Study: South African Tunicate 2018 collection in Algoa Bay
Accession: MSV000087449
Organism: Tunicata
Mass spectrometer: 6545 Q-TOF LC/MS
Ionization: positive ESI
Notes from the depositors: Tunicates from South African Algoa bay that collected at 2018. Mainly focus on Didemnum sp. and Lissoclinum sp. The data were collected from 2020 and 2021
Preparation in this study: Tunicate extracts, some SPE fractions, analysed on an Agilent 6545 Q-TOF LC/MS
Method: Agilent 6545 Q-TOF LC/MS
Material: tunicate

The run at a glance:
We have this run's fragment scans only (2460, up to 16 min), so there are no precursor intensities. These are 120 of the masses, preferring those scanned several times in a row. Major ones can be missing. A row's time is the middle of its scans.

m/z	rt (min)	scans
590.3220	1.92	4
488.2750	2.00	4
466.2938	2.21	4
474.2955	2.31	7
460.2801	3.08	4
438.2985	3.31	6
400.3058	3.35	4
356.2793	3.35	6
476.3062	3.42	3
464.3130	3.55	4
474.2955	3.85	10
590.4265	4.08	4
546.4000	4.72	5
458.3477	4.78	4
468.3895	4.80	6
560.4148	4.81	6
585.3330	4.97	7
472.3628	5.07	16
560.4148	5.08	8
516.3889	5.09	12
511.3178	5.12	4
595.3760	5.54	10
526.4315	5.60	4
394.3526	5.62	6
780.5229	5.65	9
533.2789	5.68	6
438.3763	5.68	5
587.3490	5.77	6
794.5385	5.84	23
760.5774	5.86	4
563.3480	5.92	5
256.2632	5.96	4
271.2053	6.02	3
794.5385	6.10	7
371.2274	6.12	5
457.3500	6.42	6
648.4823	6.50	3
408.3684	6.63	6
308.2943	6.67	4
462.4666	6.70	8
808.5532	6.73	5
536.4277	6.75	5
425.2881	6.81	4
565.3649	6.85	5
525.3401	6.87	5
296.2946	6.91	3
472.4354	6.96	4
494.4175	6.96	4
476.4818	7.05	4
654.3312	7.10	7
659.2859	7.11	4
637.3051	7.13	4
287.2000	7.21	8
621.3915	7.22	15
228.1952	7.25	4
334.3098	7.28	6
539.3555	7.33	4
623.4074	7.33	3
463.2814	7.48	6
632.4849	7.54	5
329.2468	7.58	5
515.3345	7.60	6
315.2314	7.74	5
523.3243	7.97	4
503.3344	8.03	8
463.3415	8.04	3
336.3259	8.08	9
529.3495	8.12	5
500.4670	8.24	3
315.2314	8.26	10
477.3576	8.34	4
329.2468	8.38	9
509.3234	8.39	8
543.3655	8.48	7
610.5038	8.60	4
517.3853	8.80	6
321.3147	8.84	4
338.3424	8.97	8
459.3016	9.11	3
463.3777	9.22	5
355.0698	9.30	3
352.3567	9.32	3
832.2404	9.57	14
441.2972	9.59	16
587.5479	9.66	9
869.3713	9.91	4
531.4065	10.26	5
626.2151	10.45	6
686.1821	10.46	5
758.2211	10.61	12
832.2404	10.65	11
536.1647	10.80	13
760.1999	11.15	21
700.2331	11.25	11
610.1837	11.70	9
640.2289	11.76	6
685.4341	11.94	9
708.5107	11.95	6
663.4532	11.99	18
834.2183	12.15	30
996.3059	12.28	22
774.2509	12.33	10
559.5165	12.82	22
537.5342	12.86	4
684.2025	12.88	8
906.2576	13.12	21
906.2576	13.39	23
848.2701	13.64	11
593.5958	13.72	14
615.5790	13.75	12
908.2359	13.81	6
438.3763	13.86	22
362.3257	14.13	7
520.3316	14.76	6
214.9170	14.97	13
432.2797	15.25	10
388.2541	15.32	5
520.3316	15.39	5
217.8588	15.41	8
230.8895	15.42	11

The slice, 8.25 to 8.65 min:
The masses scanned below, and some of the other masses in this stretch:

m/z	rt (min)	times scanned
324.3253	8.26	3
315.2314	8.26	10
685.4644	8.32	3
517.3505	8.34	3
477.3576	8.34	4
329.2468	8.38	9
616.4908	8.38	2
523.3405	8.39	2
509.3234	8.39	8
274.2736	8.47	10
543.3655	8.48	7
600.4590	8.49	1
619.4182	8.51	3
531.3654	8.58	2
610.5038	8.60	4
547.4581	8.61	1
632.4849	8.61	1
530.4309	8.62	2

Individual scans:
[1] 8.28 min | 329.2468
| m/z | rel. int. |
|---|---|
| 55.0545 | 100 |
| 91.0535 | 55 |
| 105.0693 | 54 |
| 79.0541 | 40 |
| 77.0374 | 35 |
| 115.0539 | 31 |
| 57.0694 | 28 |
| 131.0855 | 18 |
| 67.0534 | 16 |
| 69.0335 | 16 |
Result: Ion formula C22H33O2+; adduct and structure open. Estimated probability 1.00.
Fragment ions: 55.0545: C4H7+ | 57.0694: C4H9+ | 67.0534: C5H7+ | 69.0335: C4H5O+ | 79.0541: C6H7+ | 91.0535: C7H7+ | 105.0693: C8H9+ | 115.0539: C9H7+ | 131.0855: C10H11+ loss of C12H22O2

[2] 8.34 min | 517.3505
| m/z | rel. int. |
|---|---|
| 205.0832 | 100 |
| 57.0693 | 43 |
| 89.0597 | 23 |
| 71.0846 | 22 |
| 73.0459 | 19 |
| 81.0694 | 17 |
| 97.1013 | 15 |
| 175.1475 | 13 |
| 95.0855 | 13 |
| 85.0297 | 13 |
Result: By mass alone: 97.1013 C7H13+, 95.0855 C7H11+, 89.0597 C4H9O2+, 81.0694 C6H9+, 71.0846 C5H11+, 57.0693 C4H9+. Formula candidates: C29H50NaO6+ 0.09. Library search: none.

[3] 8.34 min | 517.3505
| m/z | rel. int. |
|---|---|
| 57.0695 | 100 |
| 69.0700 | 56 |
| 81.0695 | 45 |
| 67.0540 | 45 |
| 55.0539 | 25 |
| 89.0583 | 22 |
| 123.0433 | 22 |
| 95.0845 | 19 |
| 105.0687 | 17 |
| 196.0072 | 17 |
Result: By mass alone: 81.0695 C6H9+, 69.0700 C5H9+, 67.0540 C5H7+, 57.0695 C4H9+, 55.0539 C4H7+. Formula: undetermined. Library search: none.

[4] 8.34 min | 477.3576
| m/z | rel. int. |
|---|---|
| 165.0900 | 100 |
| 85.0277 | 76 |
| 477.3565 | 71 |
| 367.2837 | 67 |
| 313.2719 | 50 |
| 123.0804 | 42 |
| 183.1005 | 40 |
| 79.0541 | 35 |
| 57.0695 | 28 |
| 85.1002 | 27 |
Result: Ion formula probably C29H49O5+. Estimated probability 0.87.
Fragment ions: 57.0695: C4H9+ | 79.0541: C6H7+ | 85.0277: C4H5O2+ | 85.1002: C6H13+ | 123.0804: C8H11O+ | 165.0900: C10H13O2+ | 183.1005: C10H15O3+ | 313.2719: C19H37O3+ loss of C10H12O2 | 367.2837: C22H39O4+ loss of C7H10O | 477.3565: precursor

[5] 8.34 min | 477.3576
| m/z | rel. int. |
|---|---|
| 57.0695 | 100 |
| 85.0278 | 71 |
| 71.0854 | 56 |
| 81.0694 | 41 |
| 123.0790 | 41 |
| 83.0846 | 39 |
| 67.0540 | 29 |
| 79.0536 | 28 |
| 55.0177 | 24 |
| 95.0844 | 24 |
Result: Ion formula probably C29H49O5+. Estimated probability 0.58.
Fragment ions: 55.0177: C3H3O+ | 57.0695: C4H9+ | 67.0540: C5H7+ | 71.0854: C5H11+ | 79.0536: C6H7+ | 81.0694: C6H9+ | 83.0846: C6H11+ | 85.0278: C4H5O2+

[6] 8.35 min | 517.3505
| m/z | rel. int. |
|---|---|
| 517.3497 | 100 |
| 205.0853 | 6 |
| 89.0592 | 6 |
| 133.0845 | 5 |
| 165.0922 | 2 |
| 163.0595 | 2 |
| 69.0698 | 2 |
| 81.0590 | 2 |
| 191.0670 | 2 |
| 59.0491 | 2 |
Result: Ion formula probably C29H50NaO6+. Estimated probability 0.63.
Fragment ions: 59.0491: C3H7O+ | 69.0698: C5H9+ | 163.0595: C6H11O5+ | 191.0670: C9H12NaO3+ | 205.0853: C12H13O3+ | 517.3497: precursor

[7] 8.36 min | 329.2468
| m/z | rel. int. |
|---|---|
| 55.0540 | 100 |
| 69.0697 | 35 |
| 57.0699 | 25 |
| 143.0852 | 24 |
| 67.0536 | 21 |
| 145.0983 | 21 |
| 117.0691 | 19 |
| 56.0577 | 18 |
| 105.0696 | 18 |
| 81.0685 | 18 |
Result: Ion formula probably C22H33O2+. Estimated probability 0.81.
Fragment ions: 55.0540: C4H7+ | 57.0699: C4H9+ | 67.0536: C5H7+ | 69.0697: C5H9+ | 105.0696: C8H9+ | 117.0691: C9H9+ | 143.0852: C11H11+ loss of C11H22O2

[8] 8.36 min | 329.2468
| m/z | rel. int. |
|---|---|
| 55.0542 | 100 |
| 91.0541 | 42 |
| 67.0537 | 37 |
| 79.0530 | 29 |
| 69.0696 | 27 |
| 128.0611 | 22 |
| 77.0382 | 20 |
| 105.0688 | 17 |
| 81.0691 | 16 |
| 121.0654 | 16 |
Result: Ion formula C22H33O2+; adduct and structure open. Estimated probability 1.00.
Fragment ions: 55.0542: C4H7+ | 67.0537: C5H7+ | 69.0696: C5H9+ | 77.0382: C6H5+ | 81.0691: C6H9+ | 91.0541: C7H7+ | 121.0654: C8H9O+ | 128.0611: C10H8+•

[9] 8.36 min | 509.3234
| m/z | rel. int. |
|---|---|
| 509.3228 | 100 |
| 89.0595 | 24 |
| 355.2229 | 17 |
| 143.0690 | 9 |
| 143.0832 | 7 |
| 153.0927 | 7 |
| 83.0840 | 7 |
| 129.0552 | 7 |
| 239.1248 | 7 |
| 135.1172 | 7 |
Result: Ion formula probably C30H46NaO5+. Estimated probability 0.54.
Fragment ions: 129.0552: C6H9O3+ | 135.1172: C10H15+ | 239.1248: C11H20NaO4+ | 355.2229: C21H32NaO3+ loss of C9H14O2 | 509.3228: precursor

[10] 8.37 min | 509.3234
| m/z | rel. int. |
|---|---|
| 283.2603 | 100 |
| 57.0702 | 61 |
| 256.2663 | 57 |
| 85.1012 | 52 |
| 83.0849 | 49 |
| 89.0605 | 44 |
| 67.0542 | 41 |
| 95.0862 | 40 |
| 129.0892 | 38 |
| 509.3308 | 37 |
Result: Ion formula probably C30H46NaO5+. Estimated probability 0.51.
Fragment ions: 57.0702: C4H9+ | 67.0542: C5H7+ | 83.0849: C6H11+ | 85.1012: C6H13+ | 95.0862: C7H11+

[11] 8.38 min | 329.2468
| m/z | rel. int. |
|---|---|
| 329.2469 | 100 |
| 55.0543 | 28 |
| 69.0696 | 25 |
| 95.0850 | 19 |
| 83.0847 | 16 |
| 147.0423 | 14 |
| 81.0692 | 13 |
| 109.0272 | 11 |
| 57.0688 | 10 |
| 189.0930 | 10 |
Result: Ion formula probably C22H33O2+.

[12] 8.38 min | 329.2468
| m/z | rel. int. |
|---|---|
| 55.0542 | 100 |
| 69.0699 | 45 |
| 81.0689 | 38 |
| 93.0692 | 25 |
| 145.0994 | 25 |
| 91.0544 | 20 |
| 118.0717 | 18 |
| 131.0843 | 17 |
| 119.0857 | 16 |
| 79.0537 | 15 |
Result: Ion formula C22H33O2+; adduct and structure open. Estimated probability 0.95.
Fragment ions: 55.0542: C4H7+ | 69.0699: C5H9+ | 79.0537: C6H7+ | 81.0689: C6H9+ | 91.0544: C7H7+ | 93.0692: C7H9+ | 119.0857: C9H11+

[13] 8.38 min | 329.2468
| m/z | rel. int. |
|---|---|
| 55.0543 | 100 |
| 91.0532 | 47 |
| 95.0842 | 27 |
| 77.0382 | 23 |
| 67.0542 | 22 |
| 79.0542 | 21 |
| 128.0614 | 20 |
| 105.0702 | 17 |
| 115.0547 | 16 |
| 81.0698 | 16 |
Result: Ion formula C22H33O2+; adduct and structure open. Estimated probability 1.00.
Fragment ions: 55.0543: C4H7+ | 67.0542: C5H7+ | 77.0382: C6H5+ | 79.0542: C6H7+ | 81.0698: C6H9+ | 91.0532: C7H7+ | 105.0702: C8H9+ | 115.0547: C9H7+ | 128.0614: C10H8+•

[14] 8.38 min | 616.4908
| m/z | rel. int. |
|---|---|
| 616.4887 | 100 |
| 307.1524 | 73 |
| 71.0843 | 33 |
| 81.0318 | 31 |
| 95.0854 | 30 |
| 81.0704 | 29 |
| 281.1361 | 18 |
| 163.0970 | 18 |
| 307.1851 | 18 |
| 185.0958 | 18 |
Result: By mass alone: 95.0854 C7H11+, 81.0704 C6H9+. Formula: undetermined. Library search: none.

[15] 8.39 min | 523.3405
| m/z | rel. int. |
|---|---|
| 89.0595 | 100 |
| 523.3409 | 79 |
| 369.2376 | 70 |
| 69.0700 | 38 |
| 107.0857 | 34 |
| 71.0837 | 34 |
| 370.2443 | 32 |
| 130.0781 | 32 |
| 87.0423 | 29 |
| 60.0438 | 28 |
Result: By mass alone: 107.0857 C8H11+, 89.0595 C4H9O2+, 69.0700 C5H9+, 60.0438 C2H6NO+. Formula: undetermined. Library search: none.

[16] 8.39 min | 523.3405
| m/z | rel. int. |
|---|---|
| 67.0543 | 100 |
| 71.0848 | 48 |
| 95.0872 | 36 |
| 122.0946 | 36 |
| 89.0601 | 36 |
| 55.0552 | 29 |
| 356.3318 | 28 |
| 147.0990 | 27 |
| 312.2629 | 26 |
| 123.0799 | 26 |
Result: By mass alone: 89.0601 C4H9O2+, 71.0848 C5H11+, 67.0543 C5H7+. Formula: undetermined. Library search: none.

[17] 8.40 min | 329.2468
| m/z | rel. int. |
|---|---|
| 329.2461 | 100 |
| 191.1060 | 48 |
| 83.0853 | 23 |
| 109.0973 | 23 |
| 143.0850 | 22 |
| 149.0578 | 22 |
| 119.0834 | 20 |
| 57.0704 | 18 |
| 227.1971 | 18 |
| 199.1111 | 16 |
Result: Ion formula probably C22H33O2+.

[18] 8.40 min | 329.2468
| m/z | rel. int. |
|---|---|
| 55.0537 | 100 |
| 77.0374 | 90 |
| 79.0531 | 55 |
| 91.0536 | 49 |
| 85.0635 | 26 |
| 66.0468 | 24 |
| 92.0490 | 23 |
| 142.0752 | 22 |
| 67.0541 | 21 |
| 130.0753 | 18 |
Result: Ion formula probably C22H33O2+. This scan alone may not settle the call.

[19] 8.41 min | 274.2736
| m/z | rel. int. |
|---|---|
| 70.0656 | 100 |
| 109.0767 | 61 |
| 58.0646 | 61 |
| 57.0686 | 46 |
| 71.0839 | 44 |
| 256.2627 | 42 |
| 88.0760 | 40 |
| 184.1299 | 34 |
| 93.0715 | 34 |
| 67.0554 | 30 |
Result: Likely formula C16H35NO2 ([M+H]+, ion C16H36NO2+).

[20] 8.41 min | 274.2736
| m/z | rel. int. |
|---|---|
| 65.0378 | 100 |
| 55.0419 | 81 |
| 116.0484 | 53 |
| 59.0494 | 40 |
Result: Ion formula probably C16H36NO2+. Estimated probability 0.60.
Fragment ions: 59.0494: C3H7O+ | 65.0378: C5H5+

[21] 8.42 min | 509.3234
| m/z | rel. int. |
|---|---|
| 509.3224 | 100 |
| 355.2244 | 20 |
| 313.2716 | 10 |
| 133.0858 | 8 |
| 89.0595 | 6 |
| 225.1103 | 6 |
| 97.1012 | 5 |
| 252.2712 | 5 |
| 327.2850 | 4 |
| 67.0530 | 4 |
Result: Ion formula probably C30H46NaO5+. This scan alone may not settle the call. Estimated probability 0.65.
Fragment ions: 97.1012: C7H13+ | 225.1103: C10H18NaO4+ | 355.2244: C21H32NaO3+ loss of C9H14O2 | 509.3224: precursor

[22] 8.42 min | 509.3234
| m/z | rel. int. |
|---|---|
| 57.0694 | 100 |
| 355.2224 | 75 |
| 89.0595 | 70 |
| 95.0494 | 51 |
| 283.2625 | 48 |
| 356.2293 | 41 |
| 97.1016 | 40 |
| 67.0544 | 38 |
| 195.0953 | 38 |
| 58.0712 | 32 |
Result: Ion formula probably C30H46NaO5+. This scan alone may not settle the call. Estimated probability 0.67.
Fragment ions: 57.0694: C4H9+ | 67.0544: C5H7+ | 95.0494: C6H7O+ | 97.1016: C7H13+ | 283.2625: C18H35O2+ | 355.2224: C21H32NaO3+ loss of C9H14O2

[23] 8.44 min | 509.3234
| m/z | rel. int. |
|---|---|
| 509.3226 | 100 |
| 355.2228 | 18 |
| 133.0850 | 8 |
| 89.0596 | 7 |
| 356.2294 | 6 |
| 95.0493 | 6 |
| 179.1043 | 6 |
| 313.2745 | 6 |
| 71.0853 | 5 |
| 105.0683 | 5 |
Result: Ion formula probably C30H46NaO5+. This scan alone may not settle the call. Estimated probability 0.62.
Fragment ions: 71.0853: C5H11+ | 95.0493: C6H7O+ | 179.1043: C9H16NaO2+ | 313.2745: C19H37O3+ loss of C11H9NaO2 | 355.2228: C21H32NaO3+ loss of C9H14O2 | 509.3226: precursor

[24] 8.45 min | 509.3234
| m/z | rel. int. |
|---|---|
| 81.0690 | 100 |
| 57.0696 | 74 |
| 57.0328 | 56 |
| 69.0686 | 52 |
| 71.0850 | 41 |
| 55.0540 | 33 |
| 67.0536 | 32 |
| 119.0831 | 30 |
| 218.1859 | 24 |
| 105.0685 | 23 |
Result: Ion formula probably C30H46NaO5+. Estimated probability 0.59.
Fragment ions: 55.0540: C4H7+ | 57.0328: C3H5O+ | 57.0696: C4H9+ | 67.0536: C5H7+ | 71.0850: C5H11+ | 81.0690: C6H9+

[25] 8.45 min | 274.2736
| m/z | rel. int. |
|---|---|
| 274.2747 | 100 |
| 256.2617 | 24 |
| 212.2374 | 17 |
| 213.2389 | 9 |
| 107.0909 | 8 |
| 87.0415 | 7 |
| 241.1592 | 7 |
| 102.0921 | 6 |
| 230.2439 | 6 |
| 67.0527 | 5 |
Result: Likely formula C16H35NO2 ([M+H]+, ion C16H36NO2+).

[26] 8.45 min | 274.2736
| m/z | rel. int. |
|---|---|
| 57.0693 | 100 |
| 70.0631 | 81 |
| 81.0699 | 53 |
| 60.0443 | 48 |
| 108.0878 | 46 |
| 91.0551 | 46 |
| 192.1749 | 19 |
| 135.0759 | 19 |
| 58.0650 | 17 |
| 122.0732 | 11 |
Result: [M+H]+ of C16H35NO2; a weak lead is Lauryldiethanolamine, CCCCCCCCCCCCN(CCO)CCO or something close to it.

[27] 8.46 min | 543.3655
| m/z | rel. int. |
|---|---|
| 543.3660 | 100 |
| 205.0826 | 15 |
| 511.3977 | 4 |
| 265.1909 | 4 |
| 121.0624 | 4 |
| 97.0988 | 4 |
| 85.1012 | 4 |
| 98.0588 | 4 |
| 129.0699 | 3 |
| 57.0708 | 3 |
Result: Ion formula probably C31H52NaO6+. Estimated probability 0.82.
Fragment ions: 57.0708: C4H9+ | 85.1012: C6H13+ | 121.0624: C6H10NaO+ | 129.0699: C10H9+ | 205.0826: C10H14NaO3+ | 543.3660: precursor

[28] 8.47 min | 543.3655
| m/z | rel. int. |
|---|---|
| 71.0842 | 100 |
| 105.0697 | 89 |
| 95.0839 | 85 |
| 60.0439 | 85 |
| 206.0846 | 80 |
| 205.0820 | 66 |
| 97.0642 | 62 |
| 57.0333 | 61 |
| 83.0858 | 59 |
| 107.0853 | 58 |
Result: By mass alone: 107.0853 C8H11+, 105.0697 C8H9+, 83.0858 C6H11+, 60.0439 C2H6NO+, 57.0333 C3H5O+. Formula: undetermined. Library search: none.

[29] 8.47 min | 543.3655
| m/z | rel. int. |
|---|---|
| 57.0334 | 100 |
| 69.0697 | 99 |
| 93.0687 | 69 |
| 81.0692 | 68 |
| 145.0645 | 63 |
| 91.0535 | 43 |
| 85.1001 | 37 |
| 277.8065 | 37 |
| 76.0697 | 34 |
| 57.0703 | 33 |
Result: Ion formula probably C31H52NaO6+. Estimated probability 0.60.
Fragment ions: 57.0334: C3H5O+ | 57.0703: C4H9+ | 69.0697: C5H9+ | 81.0692: C6H9+ | 91.0535: C7H7+ | 145.0645: C10H9O+

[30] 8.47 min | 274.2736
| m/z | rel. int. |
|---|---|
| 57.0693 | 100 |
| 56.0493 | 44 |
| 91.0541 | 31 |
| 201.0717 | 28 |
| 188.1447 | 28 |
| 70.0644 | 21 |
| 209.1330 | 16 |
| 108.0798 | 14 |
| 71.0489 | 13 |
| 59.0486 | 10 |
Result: Ion formula C16H36NO2+; adduct and structure open. Estimated probability 0.95. Likely class: Fatty Acyls.
Fragment ions: 57.0693: C4H9+ | 59.0486: C3H7O+ | 71.0489: C4H7O+

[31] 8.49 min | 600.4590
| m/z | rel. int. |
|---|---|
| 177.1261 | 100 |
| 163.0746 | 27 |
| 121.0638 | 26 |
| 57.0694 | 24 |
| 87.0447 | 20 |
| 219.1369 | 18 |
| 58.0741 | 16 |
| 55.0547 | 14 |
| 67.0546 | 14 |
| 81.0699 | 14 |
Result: By mass alone: 87.0447 C4H7O2+, 81.0699 C6H9+, 67.0546 C5H7+, 57.0694 C4H9+, 55.0547 C4H7+. Formula candidates: C32H62N3O7+ 0.15. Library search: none.

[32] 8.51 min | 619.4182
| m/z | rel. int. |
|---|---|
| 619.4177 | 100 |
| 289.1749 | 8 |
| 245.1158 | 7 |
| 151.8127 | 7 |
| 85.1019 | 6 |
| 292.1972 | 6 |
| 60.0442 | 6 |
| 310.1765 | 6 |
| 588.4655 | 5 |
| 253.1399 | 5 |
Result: Ion formula probably C34H60NaO8+. This scan alone may not settle the call.

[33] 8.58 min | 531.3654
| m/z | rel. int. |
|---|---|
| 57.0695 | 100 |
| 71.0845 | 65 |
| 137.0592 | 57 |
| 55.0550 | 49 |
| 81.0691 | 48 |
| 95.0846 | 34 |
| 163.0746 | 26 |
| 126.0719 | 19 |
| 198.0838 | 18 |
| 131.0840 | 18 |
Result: Ion formula probably C30H52NaO6+. Estimated probability 0.56.
Fragment ions: 55.0550: C4H7+ | 57.0695: C4H9+ | 71.0845: C5H11+ | 81.0691: C6H9+ | 95.0846: C7H11+ | 137.0592: C8H9O2+ | 163.0746: C10H11O2+

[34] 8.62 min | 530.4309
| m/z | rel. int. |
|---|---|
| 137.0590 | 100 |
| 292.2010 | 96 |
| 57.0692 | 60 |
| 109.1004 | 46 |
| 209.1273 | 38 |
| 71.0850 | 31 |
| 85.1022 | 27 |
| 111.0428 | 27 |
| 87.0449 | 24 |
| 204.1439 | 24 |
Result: By mass alone: 109.1004 C8H13+, 87.0449 C4H7O2+, 71.0850 C5H11+, 57.0692 C4H9+. Formula: undetermined. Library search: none.

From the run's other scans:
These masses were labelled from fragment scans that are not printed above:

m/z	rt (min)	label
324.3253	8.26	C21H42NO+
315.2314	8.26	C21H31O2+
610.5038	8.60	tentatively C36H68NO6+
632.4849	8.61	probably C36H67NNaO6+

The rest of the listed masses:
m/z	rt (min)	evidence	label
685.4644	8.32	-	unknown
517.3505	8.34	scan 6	tentatively C29H50NaO6+
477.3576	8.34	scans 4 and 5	tentatively C29H49O5+
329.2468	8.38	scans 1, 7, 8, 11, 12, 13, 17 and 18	C22H33O2+
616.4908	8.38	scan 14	unknown
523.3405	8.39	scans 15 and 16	unknown
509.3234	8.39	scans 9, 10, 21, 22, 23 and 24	tentatively C30H46NaO5+
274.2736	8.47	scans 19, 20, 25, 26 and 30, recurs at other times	tentatively Lauryldiethanolamine or an isomer, C16H35NO2 [M+H]+, usually a lab contaminant (perhaps background, or a peak's tail)
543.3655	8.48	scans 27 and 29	tentatively C31H52NaO6+
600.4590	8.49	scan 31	unknown
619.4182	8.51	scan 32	tentatively C34H60NaO8+
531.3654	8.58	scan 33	tentatively C30H52NaO6+
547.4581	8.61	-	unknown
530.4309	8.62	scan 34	unknown